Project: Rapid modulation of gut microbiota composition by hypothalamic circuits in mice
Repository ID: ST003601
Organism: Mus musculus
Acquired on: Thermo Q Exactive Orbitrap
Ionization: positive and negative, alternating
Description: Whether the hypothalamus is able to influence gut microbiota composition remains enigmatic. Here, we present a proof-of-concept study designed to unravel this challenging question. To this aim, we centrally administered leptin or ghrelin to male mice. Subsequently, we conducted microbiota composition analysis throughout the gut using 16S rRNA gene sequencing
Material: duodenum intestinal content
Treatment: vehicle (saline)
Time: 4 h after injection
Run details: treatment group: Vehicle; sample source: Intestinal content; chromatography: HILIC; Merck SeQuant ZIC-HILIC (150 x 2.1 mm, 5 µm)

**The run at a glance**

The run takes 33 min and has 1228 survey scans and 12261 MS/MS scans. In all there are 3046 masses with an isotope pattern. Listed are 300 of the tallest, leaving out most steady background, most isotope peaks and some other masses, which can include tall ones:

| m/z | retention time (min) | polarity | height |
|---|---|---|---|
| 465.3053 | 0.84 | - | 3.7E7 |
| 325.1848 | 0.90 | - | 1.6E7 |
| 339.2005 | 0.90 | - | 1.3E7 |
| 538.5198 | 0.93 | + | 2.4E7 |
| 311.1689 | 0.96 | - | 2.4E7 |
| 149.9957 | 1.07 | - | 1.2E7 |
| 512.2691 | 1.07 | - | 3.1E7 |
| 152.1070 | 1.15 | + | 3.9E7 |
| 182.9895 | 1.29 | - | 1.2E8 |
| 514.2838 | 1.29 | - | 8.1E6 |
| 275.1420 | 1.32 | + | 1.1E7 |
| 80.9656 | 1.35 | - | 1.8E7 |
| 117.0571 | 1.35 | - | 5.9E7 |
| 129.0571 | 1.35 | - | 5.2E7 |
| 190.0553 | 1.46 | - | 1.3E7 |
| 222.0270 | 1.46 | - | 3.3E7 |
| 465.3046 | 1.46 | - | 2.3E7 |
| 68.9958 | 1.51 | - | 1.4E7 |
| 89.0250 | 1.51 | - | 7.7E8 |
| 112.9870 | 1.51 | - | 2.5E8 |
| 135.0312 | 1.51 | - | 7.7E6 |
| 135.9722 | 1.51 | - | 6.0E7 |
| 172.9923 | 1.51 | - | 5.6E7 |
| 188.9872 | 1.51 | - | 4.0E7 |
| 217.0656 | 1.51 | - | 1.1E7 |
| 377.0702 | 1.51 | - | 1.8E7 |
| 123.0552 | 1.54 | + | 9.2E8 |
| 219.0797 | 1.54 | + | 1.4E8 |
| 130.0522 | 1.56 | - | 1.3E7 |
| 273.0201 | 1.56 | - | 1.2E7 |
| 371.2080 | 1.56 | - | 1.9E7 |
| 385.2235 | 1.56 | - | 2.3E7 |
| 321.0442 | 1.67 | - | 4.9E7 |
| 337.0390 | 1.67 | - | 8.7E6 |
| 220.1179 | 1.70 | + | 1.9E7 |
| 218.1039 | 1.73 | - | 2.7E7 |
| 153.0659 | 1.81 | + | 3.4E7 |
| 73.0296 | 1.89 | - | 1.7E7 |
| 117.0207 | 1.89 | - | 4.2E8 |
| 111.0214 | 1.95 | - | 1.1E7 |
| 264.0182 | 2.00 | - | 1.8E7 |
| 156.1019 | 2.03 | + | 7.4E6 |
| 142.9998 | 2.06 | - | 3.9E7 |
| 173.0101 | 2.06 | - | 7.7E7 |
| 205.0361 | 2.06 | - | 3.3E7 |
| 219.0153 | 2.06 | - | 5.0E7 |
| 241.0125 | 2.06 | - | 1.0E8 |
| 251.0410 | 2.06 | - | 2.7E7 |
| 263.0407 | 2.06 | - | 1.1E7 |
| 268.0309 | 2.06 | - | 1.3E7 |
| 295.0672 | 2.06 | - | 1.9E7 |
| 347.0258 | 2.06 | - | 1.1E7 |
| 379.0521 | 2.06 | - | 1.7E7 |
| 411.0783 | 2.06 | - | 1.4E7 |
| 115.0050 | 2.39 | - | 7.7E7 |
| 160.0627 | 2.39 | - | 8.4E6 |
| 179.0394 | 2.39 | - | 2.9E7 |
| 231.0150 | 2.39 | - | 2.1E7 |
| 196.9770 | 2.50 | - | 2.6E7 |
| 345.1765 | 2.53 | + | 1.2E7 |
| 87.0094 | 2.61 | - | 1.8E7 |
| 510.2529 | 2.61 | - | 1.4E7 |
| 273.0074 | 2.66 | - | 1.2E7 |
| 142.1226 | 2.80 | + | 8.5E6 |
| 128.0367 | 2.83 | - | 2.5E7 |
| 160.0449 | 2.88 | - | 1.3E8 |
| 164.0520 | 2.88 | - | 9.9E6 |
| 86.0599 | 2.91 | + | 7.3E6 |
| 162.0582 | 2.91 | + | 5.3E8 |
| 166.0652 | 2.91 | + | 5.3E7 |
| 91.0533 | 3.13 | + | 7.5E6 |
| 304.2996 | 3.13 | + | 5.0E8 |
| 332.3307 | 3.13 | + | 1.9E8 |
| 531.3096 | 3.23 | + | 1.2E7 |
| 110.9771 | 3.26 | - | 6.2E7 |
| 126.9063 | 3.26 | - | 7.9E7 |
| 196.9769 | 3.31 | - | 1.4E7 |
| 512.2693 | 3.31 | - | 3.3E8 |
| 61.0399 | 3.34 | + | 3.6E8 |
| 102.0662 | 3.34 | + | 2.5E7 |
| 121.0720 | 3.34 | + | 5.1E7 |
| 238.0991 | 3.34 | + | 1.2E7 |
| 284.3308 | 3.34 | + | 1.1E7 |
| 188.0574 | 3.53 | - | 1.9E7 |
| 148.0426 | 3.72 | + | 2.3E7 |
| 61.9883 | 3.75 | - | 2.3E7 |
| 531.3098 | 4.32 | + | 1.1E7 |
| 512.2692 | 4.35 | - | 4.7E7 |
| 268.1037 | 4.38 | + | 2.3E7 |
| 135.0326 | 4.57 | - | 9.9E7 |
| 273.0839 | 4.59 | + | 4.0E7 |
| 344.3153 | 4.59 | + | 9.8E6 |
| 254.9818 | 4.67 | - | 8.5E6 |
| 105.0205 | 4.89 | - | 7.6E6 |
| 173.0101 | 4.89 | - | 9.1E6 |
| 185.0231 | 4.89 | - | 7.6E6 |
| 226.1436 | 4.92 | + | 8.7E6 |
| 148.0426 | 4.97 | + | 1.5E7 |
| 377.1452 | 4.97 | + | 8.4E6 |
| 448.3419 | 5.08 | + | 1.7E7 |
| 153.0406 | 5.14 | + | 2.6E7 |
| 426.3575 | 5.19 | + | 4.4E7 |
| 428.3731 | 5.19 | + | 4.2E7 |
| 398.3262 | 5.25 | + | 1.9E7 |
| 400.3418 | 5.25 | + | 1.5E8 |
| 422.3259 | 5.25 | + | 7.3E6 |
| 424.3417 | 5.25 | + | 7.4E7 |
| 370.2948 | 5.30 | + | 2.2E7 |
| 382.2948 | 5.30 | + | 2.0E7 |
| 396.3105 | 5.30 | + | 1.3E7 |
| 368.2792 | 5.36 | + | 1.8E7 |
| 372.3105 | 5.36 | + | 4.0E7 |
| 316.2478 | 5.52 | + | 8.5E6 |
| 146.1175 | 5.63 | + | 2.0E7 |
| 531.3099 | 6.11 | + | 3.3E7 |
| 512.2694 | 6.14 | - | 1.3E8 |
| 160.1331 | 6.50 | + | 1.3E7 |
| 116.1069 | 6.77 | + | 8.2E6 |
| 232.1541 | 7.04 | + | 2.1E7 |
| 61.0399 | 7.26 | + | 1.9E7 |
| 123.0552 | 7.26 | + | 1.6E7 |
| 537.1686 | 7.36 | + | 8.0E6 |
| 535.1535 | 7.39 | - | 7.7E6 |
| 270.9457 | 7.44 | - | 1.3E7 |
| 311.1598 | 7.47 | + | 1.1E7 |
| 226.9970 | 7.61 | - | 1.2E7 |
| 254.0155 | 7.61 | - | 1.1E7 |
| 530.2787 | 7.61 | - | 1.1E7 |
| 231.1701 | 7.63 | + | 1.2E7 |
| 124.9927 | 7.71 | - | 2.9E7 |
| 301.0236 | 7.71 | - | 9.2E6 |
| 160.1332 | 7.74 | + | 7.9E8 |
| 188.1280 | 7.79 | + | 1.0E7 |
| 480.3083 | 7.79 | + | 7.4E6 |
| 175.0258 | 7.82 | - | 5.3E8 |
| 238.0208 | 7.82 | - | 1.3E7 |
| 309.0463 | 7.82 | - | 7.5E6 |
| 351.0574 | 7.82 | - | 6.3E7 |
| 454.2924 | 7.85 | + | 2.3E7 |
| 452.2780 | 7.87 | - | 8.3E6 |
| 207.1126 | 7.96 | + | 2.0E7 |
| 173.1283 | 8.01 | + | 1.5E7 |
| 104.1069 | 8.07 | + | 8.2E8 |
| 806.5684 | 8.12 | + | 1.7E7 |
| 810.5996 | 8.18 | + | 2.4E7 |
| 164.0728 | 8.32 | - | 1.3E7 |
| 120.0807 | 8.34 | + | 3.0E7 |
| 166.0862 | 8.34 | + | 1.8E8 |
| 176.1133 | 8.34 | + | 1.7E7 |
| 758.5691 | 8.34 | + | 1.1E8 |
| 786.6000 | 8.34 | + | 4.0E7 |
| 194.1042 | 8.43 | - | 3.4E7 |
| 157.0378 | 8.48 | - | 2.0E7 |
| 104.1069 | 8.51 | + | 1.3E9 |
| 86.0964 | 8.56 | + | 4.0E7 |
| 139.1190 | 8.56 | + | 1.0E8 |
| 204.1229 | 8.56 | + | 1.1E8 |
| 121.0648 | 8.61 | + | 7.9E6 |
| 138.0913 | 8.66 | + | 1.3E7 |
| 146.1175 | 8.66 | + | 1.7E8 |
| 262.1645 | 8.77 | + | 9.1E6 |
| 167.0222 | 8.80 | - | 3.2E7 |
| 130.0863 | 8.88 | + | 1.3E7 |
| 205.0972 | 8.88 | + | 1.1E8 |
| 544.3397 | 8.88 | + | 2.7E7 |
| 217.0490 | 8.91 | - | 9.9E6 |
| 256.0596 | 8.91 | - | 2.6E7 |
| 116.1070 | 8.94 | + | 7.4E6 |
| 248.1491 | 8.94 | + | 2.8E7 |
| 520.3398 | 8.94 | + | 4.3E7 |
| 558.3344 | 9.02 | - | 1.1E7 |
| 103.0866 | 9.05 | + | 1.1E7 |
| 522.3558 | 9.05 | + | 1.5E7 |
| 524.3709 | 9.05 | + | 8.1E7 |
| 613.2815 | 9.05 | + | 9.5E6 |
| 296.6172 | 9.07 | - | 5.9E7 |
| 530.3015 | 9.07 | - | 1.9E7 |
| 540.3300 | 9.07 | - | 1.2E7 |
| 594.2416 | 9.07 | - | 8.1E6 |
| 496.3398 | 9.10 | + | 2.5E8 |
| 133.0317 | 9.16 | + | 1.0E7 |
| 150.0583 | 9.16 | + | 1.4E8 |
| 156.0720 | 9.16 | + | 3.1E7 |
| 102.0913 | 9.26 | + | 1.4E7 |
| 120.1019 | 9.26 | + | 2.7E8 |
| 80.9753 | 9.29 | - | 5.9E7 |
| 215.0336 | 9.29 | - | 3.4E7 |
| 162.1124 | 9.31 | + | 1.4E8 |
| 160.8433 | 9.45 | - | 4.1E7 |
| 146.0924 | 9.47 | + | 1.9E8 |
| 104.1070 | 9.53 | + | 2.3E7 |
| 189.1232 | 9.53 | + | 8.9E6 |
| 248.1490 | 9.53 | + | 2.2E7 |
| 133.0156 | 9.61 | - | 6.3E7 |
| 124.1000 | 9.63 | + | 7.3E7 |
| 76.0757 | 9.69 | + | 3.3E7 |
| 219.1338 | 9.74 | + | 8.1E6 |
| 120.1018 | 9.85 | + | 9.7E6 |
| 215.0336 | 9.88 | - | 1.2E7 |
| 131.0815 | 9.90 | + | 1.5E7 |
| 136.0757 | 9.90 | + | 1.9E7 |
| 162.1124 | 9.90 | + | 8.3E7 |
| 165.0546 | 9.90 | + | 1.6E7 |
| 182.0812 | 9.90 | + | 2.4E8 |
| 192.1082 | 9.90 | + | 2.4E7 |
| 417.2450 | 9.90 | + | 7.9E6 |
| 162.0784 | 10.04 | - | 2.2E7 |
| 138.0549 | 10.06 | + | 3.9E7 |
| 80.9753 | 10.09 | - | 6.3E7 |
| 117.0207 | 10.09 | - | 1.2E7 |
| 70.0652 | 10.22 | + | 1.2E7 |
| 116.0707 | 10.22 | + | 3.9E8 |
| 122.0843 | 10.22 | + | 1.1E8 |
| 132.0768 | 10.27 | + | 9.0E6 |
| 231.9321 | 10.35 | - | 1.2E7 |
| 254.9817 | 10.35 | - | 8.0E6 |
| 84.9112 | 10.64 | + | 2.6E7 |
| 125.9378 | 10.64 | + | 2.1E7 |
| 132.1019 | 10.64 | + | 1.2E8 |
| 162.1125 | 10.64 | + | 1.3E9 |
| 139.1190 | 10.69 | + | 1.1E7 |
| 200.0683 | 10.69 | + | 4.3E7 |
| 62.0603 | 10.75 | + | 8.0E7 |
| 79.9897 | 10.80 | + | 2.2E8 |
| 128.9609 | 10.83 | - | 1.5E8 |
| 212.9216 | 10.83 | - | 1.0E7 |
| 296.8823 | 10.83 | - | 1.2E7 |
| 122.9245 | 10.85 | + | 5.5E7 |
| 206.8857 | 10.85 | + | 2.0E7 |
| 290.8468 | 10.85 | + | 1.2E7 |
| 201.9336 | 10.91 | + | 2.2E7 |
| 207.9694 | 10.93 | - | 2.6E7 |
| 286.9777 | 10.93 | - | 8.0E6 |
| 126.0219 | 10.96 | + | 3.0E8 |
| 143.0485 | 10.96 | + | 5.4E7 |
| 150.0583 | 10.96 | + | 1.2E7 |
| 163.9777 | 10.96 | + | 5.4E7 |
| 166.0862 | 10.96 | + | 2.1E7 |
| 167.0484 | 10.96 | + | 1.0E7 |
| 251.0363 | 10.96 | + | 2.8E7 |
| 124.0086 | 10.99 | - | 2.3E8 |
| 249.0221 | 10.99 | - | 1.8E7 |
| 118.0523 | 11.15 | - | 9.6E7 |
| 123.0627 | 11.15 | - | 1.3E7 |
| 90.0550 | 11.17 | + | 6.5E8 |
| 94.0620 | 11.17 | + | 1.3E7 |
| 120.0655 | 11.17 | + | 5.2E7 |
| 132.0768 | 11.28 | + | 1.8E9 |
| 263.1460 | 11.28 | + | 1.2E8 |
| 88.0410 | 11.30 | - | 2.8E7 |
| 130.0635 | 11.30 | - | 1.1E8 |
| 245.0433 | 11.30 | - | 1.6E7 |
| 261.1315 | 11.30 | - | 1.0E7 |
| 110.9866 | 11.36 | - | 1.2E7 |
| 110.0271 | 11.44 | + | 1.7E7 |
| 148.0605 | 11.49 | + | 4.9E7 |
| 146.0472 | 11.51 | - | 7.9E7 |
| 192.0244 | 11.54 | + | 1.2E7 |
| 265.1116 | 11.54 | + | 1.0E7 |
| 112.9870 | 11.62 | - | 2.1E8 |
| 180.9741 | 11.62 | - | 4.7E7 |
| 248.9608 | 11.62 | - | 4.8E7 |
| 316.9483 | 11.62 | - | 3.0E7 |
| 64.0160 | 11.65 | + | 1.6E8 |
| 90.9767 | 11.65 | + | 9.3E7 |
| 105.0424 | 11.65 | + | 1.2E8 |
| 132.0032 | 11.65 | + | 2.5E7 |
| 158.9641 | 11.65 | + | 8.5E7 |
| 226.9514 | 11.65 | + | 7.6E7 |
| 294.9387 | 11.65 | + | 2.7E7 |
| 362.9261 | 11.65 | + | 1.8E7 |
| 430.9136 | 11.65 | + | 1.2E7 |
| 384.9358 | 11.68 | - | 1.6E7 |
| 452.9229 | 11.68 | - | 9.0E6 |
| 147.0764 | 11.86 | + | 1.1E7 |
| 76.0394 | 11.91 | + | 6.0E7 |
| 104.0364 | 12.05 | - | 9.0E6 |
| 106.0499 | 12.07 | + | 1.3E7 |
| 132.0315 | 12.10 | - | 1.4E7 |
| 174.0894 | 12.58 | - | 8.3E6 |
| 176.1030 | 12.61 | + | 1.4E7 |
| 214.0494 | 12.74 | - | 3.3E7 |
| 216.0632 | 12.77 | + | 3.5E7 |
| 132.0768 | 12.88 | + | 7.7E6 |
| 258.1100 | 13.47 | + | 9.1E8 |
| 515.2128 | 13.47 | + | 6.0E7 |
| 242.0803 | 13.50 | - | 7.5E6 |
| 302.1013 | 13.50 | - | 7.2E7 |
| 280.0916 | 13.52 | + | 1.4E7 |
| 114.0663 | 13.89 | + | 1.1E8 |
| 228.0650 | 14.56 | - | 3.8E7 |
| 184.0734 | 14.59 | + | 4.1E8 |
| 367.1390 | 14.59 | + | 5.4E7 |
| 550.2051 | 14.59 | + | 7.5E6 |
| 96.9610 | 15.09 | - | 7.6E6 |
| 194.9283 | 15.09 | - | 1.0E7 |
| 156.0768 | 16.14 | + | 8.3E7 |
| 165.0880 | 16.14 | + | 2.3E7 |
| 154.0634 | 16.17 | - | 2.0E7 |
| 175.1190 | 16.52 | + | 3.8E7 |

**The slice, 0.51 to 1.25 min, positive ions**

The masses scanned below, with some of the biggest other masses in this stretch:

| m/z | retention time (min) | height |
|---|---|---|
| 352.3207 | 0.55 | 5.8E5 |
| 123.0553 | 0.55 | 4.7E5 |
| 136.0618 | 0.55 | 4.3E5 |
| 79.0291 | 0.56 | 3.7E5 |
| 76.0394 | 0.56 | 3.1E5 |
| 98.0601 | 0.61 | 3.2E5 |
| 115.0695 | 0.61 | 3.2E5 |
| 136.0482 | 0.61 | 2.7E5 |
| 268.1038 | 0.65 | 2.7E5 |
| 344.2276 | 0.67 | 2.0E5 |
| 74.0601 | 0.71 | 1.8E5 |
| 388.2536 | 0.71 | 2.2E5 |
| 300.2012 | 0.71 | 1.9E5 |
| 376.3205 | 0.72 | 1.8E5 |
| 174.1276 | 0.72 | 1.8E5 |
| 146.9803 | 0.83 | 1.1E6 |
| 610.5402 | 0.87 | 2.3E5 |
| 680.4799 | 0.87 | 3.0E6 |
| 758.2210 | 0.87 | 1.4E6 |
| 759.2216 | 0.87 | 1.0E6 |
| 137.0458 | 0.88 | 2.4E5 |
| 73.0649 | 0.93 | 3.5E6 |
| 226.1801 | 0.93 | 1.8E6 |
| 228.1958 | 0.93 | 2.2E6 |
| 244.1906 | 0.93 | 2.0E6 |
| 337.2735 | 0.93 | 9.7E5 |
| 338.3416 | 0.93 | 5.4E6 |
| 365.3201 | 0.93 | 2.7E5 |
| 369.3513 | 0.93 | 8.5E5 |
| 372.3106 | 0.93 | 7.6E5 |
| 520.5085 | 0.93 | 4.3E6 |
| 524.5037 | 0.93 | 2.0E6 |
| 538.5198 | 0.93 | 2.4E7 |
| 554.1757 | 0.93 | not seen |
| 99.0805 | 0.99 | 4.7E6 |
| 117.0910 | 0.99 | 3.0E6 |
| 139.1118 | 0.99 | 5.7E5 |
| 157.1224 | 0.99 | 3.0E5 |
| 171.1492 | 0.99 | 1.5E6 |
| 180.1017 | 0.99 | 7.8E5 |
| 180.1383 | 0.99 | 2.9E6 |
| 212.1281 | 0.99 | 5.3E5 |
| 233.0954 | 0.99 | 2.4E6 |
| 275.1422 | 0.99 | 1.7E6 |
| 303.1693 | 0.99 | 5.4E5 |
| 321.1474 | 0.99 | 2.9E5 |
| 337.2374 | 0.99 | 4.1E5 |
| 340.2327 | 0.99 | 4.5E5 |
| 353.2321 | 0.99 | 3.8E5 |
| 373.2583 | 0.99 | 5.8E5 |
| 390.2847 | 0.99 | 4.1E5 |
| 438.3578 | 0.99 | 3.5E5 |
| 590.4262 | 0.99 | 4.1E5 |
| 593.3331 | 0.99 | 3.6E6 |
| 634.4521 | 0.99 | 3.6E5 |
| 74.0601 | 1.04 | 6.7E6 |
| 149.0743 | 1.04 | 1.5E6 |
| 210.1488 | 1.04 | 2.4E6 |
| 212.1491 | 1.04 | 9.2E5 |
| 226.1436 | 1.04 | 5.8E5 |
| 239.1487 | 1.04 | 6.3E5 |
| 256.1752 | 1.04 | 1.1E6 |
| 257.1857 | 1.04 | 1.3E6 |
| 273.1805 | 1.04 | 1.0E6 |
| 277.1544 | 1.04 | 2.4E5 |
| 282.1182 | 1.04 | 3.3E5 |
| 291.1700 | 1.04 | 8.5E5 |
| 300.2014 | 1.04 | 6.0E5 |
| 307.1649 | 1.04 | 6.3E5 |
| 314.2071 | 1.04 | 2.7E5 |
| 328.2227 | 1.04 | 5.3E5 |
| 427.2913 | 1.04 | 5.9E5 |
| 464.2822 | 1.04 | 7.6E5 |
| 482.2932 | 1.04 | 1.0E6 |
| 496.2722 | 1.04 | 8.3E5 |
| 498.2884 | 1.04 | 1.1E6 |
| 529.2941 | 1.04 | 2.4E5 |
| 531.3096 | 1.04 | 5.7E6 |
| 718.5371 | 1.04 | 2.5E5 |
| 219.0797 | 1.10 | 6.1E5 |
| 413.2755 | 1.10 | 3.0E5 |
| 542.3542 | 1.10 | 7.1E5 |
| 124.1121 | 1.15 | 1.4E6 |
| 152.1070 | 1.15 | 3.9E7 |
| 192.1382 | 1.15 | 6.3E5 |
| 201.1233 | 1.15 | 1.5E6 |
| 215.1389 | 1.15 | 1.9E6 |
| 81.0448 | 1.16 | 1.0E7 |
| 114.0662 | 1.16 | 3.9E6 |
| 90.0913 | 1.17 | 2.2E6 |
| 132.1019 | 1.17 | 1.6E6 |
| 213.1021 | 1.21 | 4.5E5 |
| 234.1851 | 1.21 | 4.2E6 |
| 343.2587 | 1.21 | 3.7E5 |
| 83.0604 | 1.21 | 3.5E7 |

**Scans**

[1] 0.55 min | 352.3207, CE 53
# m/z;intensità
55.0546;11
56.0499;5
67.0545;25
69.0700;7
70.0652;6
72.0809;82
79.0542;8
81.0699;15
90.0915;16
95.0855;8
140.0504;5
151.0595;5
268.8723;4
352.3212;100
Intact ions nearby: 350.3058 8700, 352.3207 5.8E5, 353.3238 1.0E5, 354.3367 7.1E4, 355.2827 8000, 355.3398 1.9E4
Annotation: Tentatively 2-(dimethylamino)ethyl (9Z,12Z)-octadeca-9,12-dienoate, CCCCCC=CCC=CCCCCCCCC(=O)OCCN(C)C or a related isomer (C22H41NO2, [M+H]+). Likely class: Fatty Acyls.
Annotated peaks: m/z 55.0546 C4H7+; m/z 56.0499 C3H6N+; m/z 67.0545 C5H7+; m/z 69.0700 C5H9+; m/z 70.0652 C4H8N+; m/z 72.0809 C4H10N+; m/z 79.0542 C6H7+; m/z 81.0699 C6H9+; m/z 90.0915 C4H12NO+; m/z 95.0855 C7H11+; m/z 352.3212 C22H42NO2+ precursor

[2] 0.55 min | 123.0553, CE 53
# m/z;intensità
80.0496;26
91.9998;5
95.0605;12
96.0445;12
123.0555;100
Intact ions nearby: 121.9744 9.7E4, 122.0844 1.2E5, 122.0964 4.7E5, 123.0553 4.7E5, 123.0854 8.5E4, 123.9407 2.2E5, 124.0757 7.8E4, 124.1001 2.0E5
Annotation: Likely Nicotinamide, NC(=O)c1cccnc1 (C6H6N2O, [M+H]+). Likely class: Pyridines and derivatives.
Annotated peaks: m/z 80.0496 C5H6N+ (loss of HNCO); m/z 95.0605 C5H7N2+ (loss of CO); m/z 96.0445 C5H6NO+ (loss of HCN); m/z 123.0555 C6H7N2O+ precursor
Structure candidates for C6H6N2O [M+H]+, most likely first: Nicotinamide, NC(=O)c1cccnc1 0.89; Isonicotinamide, NC(=O)c1ccncc1 0.04; none of these 0.07

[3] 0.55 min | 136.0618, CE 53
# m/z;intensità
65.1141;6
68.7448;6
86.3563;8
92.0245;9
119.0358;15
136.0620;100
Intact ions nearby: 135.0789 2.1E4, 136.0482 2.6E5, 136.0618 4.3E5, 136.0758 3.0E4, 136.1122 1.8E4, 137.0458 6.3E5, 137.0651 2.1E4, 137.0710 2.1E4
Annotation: The ion is C5H6N5+.
Annotated peaks: m/z 92.0245 C4H2N3+ (loss of CH4N2); m/z 119.0358 C5H3N4+ (loss of NH3); m/z 136.0620 C5H6N5+ precursor

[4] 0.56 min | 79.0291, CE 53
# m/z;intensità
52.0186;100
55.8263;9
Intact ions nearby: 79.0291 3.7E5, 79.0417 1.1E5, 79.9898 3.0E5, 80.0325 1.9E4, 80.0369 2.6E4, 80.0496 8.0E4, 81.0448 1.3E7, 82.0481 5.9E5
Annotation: Likely formula C4H2N2 ([M+H]+, ion C4H3N2+). A better scan would help confirm this.
Annotated peaks: m/z 52.0186 C3H2N+ (loss of HCN)

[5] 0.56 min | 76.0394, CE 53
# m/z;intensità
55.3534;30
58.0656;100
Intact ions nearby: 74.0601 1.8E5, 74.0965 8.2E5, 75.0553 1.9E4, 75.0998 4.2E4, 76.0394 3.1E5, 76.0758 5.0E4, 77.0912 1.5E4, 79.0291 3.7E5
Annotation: Best ion formula, uncertain: C2H6NO2+. A better scan would help confirm this. Some main peaks are unassigned, so the spectrum may be mixed.

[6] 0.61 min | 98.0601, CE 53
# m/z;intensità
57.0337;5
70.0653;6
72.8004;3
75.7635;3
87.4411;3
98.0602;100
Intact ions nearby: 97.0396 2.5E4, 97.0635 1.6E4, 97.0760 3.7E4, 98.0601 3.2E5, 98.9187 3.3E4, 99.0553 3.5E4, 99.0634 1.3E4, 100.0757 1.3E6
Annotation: The ion is C5H8NO+.
Annotated peaks: m/z 57.0337 C3H5O+ (loss of C2H3N); m/z 70.0653 C4H8N+ (loss of CO); m/z 98.0602 C5H8NO+ precursor

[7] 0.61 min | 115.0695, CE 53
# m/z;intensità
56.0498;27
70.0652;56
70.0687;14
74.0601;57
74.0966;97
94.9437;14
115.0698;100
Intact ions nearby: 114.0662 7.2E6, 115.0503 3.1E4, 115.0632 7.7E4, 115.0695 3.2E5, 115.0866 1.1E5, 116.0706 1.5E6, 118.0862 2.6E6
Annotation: Best ion formula, uncertain: C4H8N3O+. The selected precursor is its M+1 isotope peak.

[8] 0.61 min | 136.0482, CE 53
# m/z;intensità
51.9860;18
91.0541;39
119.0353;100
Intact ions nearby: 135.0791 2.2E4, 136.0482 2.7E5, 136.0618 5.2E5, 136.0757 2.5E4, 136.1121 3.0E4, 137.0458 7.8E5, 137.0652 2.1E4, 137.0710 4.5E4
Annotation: Best ion formula, uncertain: C4H7N3NaO+. This ion alone may not settle the call. The spectrum may be mixed.

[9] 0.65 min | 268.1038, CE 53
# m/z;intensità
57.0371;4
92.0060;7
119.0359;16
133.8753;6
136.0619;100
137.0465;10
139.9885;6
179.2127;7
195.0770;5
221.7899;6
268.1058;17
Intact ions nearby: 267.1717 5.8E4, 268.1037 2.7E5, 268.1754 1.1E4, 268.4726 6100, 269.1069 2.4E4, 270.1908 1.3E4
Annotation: Likely Adenosine, Nc1ncnc2c1ncn2C1OC(CO)C(O)C1O (C10H13N5O4, [M+H]+). Likely class: Purine nucleosides.
Annotated peaks: m/z 119.0359 C5H3N4+; m/z 136.0619 C5H6N5+ protonated adenine; m/z 137.0465 C5H5N4O+; m/z 195.0770 C9H11N2O3+ (loss of CH3N3O); m/z 268.1058 C10H14N5O4+ precursor
Structure candidates for C10H13N5O4 [M+H]+, most likely first: Adenosine, Nc1ncnc2c1ncn2C1OC(CO)C(O)C1O 0.82; none of these 0.18

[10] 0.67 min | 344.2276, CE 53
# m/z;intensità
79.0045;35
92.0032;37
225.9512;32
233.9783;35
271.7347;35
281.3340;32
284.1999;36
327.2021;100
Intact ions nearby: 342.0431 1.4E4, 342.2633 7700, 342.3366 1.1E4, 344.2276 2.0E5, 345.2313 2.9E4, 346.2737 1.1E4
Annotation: The ion is C14H34NO8+. A better scan would help confirm this. Some main peaks are unassigned, so the spectrum may be mixed.

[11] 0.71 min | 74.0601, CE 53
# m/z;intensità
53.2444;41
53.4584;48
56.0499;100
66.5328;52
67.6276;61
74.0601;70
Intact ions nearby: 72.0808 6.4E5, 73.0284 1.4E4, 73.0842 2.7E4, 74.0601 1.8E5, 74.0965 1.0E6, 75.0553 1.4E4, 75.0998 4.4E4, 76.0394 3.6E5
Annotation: The ion is C3H8NO+. A better scan would help confirm this. The spectrum may be mixed.

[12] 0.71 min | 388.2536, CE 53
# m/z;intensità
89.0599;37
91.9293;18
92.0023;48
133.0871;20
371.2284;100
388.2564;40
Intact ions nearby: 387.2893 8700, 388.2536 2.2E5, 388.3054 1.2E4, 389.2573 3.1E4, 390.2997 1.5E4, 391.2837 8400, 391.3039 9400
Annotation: Likely Octaethylene glycol, OCCOCCOCCOCCOCCOCCOCCOCCO (C16H34O9, [M+NH4]+).
Annotated peaks: m/z 89.0599 C4H9O2+ from *CCOCCO; m/z 371.2284 C16H35O9+ (loss of NH3); m/z 388.2564 C16H38NO9+ precursor
Structure candidates for C16H34O9 [M+NH4]+, most likely first: Octaethylene glycol, OCCOCCOCCOCCOCCOCCOCCOCCO 0.80; none of these 0.20

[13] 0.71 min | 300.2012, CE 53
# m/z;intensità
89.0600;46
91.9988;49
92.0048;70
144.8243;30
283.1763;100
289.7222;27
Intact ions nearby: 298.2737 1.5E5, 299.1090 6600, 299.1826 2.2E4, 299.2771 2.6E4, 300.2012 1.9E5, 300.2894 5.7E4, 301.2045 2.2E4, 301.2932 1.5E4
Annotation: The ion is C12H30NO7+. Likely class: Organooxygen compounds. A better scan would help confirm this.
Annotated peaks: m/z 89.0600 C4H9O2+; m/z 283.1763 C12H27O7+ (loss of NH3)

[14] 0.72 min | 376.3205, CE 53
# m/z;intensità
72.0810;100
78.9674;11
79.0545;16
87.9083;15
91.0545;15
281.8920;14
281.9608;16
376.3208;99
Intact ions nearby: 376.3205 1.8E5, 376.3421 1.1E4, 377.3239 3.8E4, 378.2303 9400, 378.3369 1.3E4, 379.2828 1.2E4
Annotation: Best ion formula, uncertain: C24H42NO2+.
Annotated peaks: m/z 72.0810 C4H10N+; m/z 79.0545 C6H7+; m/z 91.0545 C7H7+; m/z 376.3208 C24H42NO2+ precursor

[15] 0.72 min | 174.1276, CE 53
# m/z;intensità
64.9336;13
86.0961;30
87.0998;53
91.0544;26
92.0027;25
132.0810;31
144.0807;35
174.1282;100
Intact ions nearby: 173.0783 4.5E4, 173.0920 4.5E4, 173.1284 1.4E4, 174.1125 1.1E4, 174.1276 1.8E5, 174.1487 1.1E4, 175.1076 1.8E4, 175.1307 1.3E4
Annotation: The ion is C12H16N+.
Annotated peaks: m/z 86.0961 C5H12N+ (loss of C7H4); m/z 91.0544 C7H7+ (loss of C5H9N); m/z 132.0810 C9H10N+ (loss of C3H6); m/z 144.0807 C10H10N+ (loss of C2H6); m/z 174.1282 C12H16N+ precursor

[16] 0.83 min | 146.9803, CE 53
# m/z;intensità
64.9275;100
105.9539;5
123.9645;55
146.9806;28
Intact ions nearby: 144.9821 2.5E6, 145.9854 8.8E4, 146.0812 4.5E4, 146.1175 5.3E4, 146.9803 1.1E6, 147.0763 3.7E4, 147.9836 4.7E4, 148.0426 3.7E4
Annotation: Reads as inorganic or metal-containing ion.

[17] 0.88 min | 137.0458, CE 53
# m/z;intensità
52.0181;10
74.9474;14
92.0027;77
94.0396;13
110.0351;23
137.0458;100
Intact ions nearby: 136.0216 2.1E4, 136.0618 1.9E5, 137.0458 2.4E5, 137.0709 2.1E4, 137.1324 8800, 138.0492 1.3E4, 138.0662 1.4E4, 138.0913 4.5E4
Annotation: Best ion formula, uncertain: C5H5N4O+.

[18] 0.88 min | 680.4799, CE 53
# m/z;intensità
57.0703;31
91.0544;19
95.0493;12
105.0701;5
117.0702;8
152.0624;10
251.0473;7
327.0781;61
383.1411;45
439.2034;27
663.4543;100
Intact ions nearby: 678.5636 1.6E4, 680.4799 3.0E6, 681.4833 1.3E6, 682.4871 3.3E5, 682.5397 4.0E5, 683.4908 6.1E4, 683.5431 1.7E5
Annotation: Likely Tris(2,4-di-tert-butylphenyl)phosphate, CC(C)(C)c1ccc(OP(=O)(Oc2ccc(C(C)(C)C)cc2C(C)(C)C)Oc2ccc(C(C)(C)C)cc2C(C)(C)C)c(C(C)(C)C)c1 or a close isomer (C42H63O4P, [M+NH4]+). Likely class: Organic phosphoric acids and derivatives.
Annotated peaks: m/z 57.0703 C4H9+; m/z 91.0544 C7H7+; m/z 95.0493 C6H7O+; m/z 105.0701 C8H9+; m/z 117.0702 C9H9+; m/z 251.0473 C12H12O4P+; m/z 327.0781 C18H16O4P+; m/z 383.1411 C22H24O4P+; m/z 439.2034 C26H32O4P+; m/z 663.4543 C42H64O4P+ (loss of NH3)
Structure candidates for C42H63O4P [M+NH4]+, most likely first: Tris(2,4-di-tert-butylphenyl)phosphate, CC(C)(C)c1ccc(OP(=O)(Oc2ccc(C(C)(C)C)cc2C(C)(C)C)Oc2ccc(C(C)(C)C)cc2C(C)(C)C)c(C(C)(C)C)c1 0.34; tris(3,5-ditert-butylphenyl) phosphate, CC(C)(C)c1cc(OP(=O)(Oc2cc(C(C)(C)C)cc(C(C)(C)C)c2)Oc2cc(C(C)(C)C)cc(C(C)(C)C)c2)cc(C(C)(C)C)c1 0.06; tris[4-(2,4,4-trimethylpentan-2-yl)phenyl] phosphate, CC(C)(C)CC(C)(C)c1ccc(OP(=O)(Oc2ccc(C(C)(C)CC(C)(C)C)cc2)Oc2ccc(C(C)(C)CC(C)(C)C)cc2)cc1 0.05; tris(3,4-ditert-butylphenyl) phosphate, CC(C)(C)c1ccc(OP(=O)(Oc2ccc(C(C)(C)C)c(C(C)(C)C)c2)Oc2ccc(C(C)(C)C)c(C(C)(C)C)c2)cc1C(C)(C)C 0.03; none of these 0.52

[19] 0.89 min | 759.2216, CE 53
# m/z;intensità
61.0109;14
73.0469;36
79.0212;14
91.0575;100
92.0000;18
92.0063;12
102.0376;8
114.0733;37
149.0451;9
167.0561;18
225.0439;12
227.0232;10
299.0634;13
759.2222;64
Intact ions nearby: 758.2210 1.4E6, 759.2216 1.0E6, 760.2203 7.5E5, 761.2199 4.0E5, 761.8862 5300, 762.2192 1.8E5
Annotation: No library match. Formula: undetermined. Low-mass fragments fit 167.0561 C6H7N4O2+, 149.0451 C5H9O5+.

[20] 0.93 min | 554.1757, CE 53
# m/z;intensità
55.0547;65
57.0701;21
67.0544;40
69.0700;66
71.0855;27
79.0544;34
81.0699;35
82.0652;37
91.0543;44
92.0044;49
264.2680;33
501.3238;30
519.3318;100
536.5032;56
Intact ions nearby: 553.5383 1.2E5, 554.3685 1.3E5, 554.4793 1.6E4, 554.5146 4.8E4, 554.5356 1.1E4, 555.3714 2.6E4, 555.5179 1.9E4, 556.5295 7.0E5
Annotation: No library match. Formula: undetermined. Low-mass fragments fit 91.0543 C7H7+, 82.0652 C5H8N+, 81.0699 C6H9+, 79.0544 C6H7+, 71.0855 C5H11+, 69.0700 C5H9+, 67.0544 C5H7+, 57.0701 C4H9+, 55.0547 C4H7+. Commonly read as 91.0543 (benzyl or tropylium), though other structures fit.

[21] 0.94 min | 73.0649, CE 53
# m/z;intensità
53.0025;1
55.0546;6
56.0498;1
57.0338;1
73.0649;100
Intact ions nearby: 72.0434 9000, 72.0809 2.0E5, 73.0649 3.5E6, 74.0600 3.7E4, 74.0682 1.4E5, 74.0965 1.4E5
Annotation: Likely formula C4H8O ([M+H]+, ion C4H9O+).
Annotated peaks: m/z 55.0546 C4H7+ (loss of H2O); m/z 57.0338 C3H5O+ (loss of CH4); m/z 73.0649 C4H9O+ precursor
Structure candidates for C4H8O [M+H]+, most likely first: 2-methylpropanal, CC(C)C=O 0.26; Butanone, CCC(C)=O 0.14; Butanal, CCCC=O 0.13; Tetrahydrofuran, C1CCOC1 0.05; none of these 0.42

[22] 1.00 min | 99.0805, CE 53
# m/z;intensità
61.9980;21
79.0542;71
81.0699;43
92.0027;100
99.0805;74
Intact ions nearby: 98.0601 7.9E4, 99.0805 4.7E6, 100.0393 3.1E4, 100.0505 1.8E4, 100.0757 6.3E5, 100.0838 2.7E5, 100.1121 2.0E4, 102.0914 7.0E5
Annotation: Likely formula C6H10O ([M+H]+, ion C6H11O+).

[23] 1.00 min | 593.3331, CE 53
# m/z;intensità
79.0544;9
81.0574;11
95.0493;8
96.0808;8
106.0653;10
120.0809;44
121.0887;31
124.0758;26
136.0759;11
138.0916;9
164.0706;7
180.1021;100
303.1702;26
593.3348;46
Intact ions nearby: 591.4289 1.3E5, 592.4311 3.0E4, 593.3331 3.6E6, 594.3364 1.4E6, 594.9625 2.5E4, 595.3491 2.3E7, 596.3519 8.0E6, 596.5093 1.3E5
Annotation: Tentatively Urobilinogen, CCC1=C(C)C(Cc2[nH]c(Cc3[nH]c(CC4NC(=O)C(C)=C4CC)c(C)c3CCC(=O)O)c(CCC(=O)O)c2C)NC1=O (C33H44N4O6, [M+H]+). Likely class: Tetrapyrroles and derivatives.
Annotated peaks: m/z 79.0544 C6H7+; m/z 95.0493 C6H7O+; m/z 96.0808 C6H10N+; m/z 106.0653 C7H8N+; m/z 120.0809 C8H10N+; m/z 121.0887 C8H11N+•; m/z 124.0758 C7H10NO+; m/z 136.0759 C8H10NO+; m/z 138.0916 C8H12NO+; m/z 164.0706 C9H10NO2+; m/z 180.1021 C10H14NO2+; m/z 303.1702 C17H23N2O3+; m/z 593.3348 C33H45N4O6+ precursor
Structure candidates for C33H44N4O6 [M+H]+, most likely first: Urobilinogen, CCC1=C(C)C(Cc2[nH]c(Cc3[nH]c(CC4NC(=O)C(C)=C4CC)c(C)c3CCC(=O)O)c(CCC(=O)O)c2C)NC1=O 0.52; CCC1=C(C)C(Cc2[nH]c(Cc3[nH]c(CC4NC(=O)C(CC)=C4C)c(C)c3CCC(=O)O)c(CCC(=O)O)c2C)NC1=O 0.07; none of these 0.41

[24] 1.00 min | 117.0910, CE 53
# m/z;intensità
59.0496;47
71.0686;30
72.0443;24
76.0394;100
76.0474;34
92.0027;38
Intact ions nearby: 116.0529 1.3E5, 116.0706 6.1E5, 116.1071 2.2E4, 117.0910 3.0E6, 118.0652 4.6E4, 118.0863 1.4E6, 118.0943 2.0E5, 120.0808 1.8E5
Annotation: Likely formula C6H12O2 ([M+H]+, ion C6H13O2+). Some main peaks are unassigned, so the spectrum may be mixed.

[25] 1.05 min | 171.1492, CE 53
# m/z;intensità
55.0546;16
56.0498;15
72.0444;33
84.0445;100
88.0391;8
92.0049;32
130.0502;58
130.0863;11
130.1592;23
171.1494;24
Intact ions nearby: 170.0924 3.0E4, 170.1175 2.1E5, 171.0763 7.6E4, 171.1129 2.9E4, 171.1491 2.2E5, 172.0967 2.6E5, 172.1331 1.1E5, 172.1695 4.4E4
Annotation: Likely formula C9H18N2O ([M+H]+, ion C9H19N2O+).
Annotated peaks: m/z 55.0546 C4H7+; m/z 56.0498 C3H6N+; m/z 72.0444 C3H6NO+ (loss of C6H13N); m/z 84.0445 C4H6NO+ (loss of C5H13N); m/z 171.1494 C9H19N2O+ precursor
Structure candidates for C9H18N2O [M+H]+, most likely first: 3-Cyclohexyl-1,1-dimethylurea, CN(C)C(=O)NC1CCCCC1 0.36; N,N,4,4,6-pentamethyl-5,6-dihydro-1,3-oxazin-2-amine, CC1CC(C)(C)N=C(N(C)C)O1 0.04; none of these 0.60

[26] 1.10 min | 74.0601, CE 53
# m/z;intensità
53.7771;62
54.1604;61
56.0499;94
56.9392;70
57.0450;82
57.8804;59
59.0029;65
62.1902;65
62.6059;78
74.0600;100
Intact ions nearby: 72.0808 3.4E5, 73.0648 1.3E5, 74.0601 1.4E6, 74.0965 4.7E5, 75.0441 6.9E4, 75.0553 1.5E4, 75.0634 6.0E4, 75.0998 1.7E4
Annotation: Likely formula C3H7NO ([M+H]+, ion C3H8NO+).

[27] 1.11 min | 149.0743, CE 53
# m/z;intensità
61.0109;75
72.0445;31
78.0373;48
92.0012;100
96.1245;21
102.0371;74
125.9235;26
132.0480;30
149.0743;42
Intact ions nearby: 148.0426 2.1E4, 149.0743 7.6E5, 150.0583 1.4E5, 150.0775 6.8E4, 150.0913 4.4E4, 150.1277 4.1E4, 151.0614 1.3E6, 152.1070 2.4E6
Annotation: The ion is C5H13N2OS+. Likely class: Carboxylic acids and derivatives.
Annotated peaks: m/z 61.0109 C2H5S+ (loss of C3H8N2O); m/z 72.0445 C3H6NO+ (loss of C2H7NS); m/z 78.0373 C2H8NS+ (loss of C3H5NO); m/z 102.0371 C4H8NS+ (loss of CH5NO); m/z 132.0480 C5H10NOS+ (loss of NH3); m/z 149.0743 C5H13N2OS+ precursor

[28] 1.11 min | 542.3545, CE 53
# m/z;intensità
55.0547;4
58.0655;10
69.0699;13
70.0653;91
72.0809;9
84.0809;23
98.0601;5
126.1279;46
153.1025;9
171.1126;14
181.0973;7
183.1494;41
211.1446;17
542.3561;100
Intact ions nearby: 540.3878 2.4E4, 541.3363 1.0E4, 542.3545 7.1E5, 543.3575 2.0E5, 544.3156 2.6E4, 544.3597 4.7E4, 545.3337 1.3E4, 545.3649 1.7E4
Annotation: Likely formula C26H47N5O7 ([M+H]+, ion C26H48N5O7+).
Annotated peaks: m/z 55.0547 C4H7+; m/z 58.0655 C3H8N+; m/z 69.0699 C5H9+; m/z 70.0653 C4H8N+; m/z 72.0809 C4H10N+; m/z 84.0809 C5H10N+; m/z 98.0601 C5H8NO+; m/z 126.1279 C8H16N+; m/z 153.1025 C8H13N2O+; m/z 171.1126 C8H15N2O2+; m/z 181.0973 C9H13N2O2+; m/z 183.1494 C10H19N2O+; m/z 211.1446 C11H19N2O2+; m/z 542.3561 C26H48N5O7+ precursor

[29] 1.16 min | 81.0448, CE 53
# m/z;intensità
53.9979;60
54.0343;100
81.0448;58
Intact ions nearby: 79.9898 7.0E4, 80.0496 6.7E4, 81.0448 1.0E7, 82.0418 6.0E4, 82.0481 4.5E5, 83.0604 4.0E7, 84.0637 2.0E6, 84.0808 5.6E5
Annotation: Likely formula C4H4N2 ([M+H]+, ion C4H5N2+).
Annotated peaks: m/z 54.0343 C3H4N+ (loss of HCN); m/z 81.0448 C4H5N2+ precursor

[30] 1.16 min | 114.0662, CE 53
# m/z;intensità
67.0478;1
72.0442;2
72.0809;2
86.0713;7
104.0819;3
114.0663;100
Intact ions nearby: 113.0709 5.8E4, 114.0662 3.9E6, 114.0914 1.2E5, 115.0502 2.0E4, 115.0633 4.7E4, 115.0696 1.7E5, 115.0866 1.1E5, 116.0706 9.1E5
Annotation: Likely formula C4H7N3O ([M+H]+, ion C4H8N3O+).
Annotated peaks: m/z 72.0442 C3H6NO+ (loss of CH2N2); m/z 86.0713 C3H8N3+ (loss of CO); m/z 114.0663 C4H8N3O+ precursor
Structure candidates for C4H7N3O [M+H]+, most likely first: Creatinine, Cn1cc(O)nc1N 0.16; none of these 0.84

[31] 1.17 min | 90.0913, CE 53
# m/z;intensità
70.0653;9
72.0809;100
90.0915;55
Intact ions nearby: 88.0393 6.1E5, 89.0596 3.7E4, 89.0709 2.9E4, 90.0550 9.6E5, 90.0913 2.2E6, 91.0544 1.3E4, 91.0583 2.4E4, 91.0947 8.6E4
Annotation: Likely Dimethylethanolamine, CN(C)CCO (C4H11NO, [M+H]+). Likely class: Organonitrogen compounds.
Annotated peaks: m/z 72.0809 C4H10N+ (loss of H2O); m/z 90.0915 C4H12NO+ precursor
Structure candidates for C4H11NO [M+H]+, most likely first: Dimethylethanolamine, CN(C)CCO 0.77; none of these 0.23

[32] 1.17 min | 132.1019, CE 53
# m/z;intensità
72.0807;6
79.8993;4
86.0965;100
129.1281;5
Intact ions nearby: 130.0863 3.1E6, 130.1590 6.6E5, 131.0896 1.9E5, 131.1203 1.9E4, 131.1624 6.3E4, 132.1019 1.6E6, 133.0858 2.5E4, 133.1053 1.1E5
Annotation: Likely formula C6H13NO2 ([M+H]+, ion C6H14NO2+). Likely class: Carboxylic acids and derivatives.
Annotated peaks: m/z 72.0807 C4H10N+ (loss of C2H4O2); m/z 86.0965 C5H12N+ (loss of CH2O2)
Structure candidates for C6H13NO2 [M+H]+, most likely first: Isoleucine, CCC(C)C(N)C(=O)O 0.24; Leucine, CC(C)CC(N)C(=O)O 0.04; none of these 0.72

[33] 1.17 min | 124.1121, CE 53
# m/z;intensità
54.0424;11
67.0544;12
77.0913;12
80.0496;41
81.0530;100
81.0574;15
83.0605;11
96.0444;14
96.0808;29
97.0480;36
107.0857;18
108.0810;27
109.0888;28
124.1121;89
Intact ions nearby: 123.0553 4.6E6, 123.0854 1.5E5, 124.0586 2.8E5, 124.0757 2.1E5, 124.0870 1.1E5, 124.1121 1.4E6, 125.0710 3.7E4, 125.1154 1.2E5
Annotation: Best ion formula, uncertain: C8H14N+.

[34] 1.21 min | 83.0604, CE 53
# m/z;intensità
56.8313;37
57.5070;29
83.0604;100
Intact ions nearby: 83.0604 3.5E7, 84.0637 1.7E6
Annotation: The ion is C4H7N2+. A better scan would help confirm this.

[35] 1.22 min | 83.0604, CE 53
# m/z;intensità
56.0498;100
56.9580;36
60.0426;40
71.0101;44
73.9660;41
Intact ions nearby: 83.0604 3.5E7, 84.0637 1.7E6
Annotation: Likely formula C4H6N2 ([M+H]+, ion C4H7N2+). Some main peaks are unassigned, so the spectrum may be mixed.

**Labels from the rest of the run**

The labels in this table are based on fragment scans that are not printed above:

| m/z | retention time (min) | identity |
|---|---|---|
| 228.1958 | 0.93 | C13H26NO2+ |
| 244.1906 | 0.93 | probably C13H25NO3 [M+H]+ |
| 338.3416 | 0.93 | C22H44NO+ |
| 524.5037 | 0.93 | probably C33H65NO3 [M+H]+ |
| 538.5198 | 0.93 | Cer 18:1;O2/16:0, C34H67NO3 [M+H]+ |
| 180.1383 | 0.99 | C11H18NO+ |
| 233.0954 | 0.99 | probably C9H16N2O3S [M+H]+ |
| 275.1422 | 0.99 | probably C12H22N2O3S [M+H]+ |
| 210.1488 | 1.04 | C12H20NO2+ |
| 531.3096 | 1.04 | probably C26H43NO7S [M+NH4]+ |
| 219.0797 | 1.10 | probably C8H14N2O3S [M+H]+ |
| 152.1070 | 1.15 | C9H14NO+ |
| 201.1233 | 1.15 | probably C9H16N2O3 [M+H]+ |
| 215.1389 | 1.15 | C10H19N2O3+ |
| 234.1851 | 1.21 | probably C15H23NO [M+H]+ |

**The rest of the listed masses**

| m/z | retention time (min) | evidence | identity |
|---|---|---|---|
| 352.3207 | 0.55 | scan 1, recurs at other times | tentatively 2-(dimethylamino)ethyl (9Z,12Z)-octadeca-9,12-dienoate or an isomer, C22H41NO2 [M+H]+ (perhaps background, or a peak's tail) |
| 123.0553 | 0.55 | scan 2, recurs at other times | likely Nicotinamide, C6H6N2O [M+H]+ (perhaps background, or a peak's tail) |
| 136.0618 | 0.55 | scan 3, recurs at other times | C5H6N5+ (perhaps background, or a peak's tail) |
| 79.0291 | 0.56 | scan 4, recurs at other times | probably C4H2N2 [M+H]+ (perhaps background, or a peak's tail) |
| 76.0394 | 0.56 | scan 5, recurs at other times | tentatively C2H6NO2+ (the spectrum may be mixed) (perhaps background, or a peak's tail) |
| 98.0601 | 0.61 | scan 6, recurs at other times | C5H8NO+ (perhaps background, or a peak's tail) |
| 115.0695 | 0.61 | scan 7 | perhaps an isotope peak of C4H8N3O+ |
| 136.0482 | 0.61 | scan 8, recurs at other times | tentatively C4H7N3NaO+ (the spectrum may be mixed) (perhaps background, or a peak's tail) |
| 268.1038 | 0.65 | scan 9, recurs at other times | likely Adenosine, C10H13N5O4 [M+H]+ (perhaps background, or a peak's tail) |
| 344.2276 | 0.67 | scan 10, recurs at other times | probably C14H34NO8+ (the spectrum may be mixed) (perhaps background, or a peak's tail) |
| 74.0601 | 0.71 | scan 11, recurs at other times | probably C3H8NO+ (the spectrum may be mixed) (perhaps background, or a peak's tail) |
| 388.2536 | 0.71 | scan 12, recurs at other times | likely Octaethylene glycol, C16H34O9 [M+NH4]+, usually a lab contaminant (perhaps background, or a peak's tail) |
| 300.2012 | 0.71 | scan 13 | probably C12H30NO7+ |
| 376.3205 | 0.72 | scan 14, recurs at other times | tentatively C24H42NO2+ (perhaps background, or a peak's tail) |
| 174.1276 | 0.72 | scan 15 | C12H16N+ |
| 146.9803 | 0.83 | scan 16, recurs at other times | probably an inorganic or metal-containing ion (perhaps background, or a peak's tail) |
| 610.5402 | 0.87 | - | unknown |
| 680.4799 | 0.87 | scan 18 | likely Tris(2,4-di-tert-butylphenyl)phosphate or an isomer, C42H63O4P [M+NH4]+, usually a lab contaminant |
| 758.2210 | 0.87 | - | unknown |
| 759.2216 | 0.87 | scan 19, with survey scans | probably an isotope peak of 758.2210 |
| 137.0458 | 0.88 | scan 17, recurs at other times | tentatively C5H5N4O+ (perhaps background, or a peak's tail) |
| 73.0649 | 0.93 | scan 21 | probably C4H8O [M+H]+ |
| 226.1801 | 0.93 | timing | probably [M+H-H2O]+ of the molecule that gives 244.1906 (C13H25NO3) |
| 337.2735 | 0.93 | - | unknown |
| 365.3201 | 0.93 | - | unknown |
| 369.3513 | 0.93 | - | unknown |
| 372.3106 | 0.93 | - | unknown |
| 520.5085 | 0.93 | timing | probably [M+H-H2O]+ of the molecule that gives 538.5198 (Cer 18:1;O2/16:0) |
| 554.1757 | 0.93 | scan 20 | unknown |
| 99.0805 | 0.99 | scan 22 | probably C6H10O [M+H]+ |
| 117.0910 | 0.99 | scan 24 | probably C6H12O2 [M+H]+ (the spectrum may be mixed) |
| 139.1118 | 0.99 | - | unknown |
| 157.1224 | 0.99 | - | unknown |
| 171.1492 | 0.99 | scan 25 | probably C9H18N2O [M+H]+ |
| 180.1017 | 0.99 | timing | probably an in-source fragment of the molecule that gives 593.3331 (tentatively Urobilinogen) |
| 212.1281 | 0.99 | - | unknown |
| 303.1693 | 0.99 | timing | probably an in-source fragment of the molecule that gives 593.3331 (tentatively Urobilinogen) |
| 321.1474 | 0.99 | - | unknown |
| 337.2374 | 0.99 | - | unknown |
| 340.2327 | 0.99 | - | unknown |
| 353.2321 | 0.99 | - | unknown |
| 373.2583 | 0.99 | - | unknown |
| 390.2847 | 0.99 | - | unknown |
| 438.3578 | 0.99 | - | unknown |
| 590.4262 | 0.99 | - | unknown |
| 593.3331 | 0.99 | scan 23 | tentatively Urobilinogen, C33H44N4O6 [M+H]+ |
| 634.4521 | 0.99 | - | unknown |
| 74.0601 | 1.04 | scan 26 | probably C3H7NO [M+H]+ |
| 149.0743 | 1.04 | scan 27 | C5H13N2OS+ |
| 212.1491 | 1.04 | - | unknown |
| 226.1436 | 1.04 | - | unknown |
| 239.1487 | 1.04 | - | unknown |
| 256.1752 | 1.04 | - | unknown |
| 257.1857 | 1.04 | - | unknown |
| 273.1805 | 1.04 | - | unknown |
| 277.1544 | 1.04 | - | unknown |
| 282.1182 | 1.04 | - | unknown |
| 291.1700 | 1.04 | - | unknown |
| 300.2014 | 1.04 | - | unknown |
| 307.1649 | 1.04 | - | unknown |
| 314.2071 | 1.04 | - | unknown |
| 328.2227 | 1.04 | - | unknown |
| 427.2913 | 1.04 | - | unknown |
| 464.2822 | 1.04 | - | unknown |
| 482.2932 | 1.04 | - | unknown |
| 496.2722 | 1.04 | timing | probably [M+H-H2O]+ of the molecule that gives 531.3096 (C26H43NO7S) |
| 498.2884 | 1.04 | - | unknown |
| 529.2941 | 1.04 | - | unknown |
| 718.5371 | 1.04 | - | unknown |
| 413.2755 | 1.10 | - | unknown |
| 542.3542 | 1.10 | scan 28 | probably C26H47N5O7 [M+H]+ |
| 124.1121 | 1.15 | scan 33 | tentatively C8H14N+ |
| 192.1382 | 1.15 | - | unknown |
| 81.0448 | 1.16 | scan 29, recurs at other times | probably C4H4N2 [M+H]+ (perhaps background, or a peak's tail) |
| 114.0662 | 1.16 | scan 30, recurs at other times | probably C4H7N3O [M+H]+ (perhaps background, or a peak's tail) |
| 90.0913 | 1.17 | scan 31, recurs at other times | likely Dimethylethanolamine, C4H11NO [M+H]+ (perhaps background, or a peak's tail) |
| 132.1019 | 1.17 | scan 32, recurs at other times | probably C6H13NO2 [M+H]+ (perhaps background, or a peak's tail) |
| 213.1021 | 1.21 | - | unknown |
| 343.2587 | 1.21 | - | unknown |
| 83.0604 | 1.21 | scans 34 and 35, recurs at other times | probably C4H6N2 [M+H]+ (the spectrum may be mixed) (perhaps background, or a peak's tail) |

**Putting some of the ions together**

- At 0.93 min, 2 masses probably come from one molecule, Cer 18:1;O2/16:0 (C34H67NO3): 538.5198 [M+H]+ and 520.5085 [M+H-H2O]+.
- At 0.93 min, 2 masses probably come from one molecule, C13H25NO3: 244.1906 [M+H]+ and 226.1801 [M+H-H2O]+.
- At 0.99 min, 3 masses probably come from one molecule, tentatively Urobilinogen (C33H44N4O6): 593.3331 [M+H]+, 180.1017 fragment and 303.1693 fragment.
- At 1.04 min, 2 masses probably come from one molecule, C26H43NO7S: 531.3096 [M+NH4]+ and 496.2722 [M+H-H2O]+.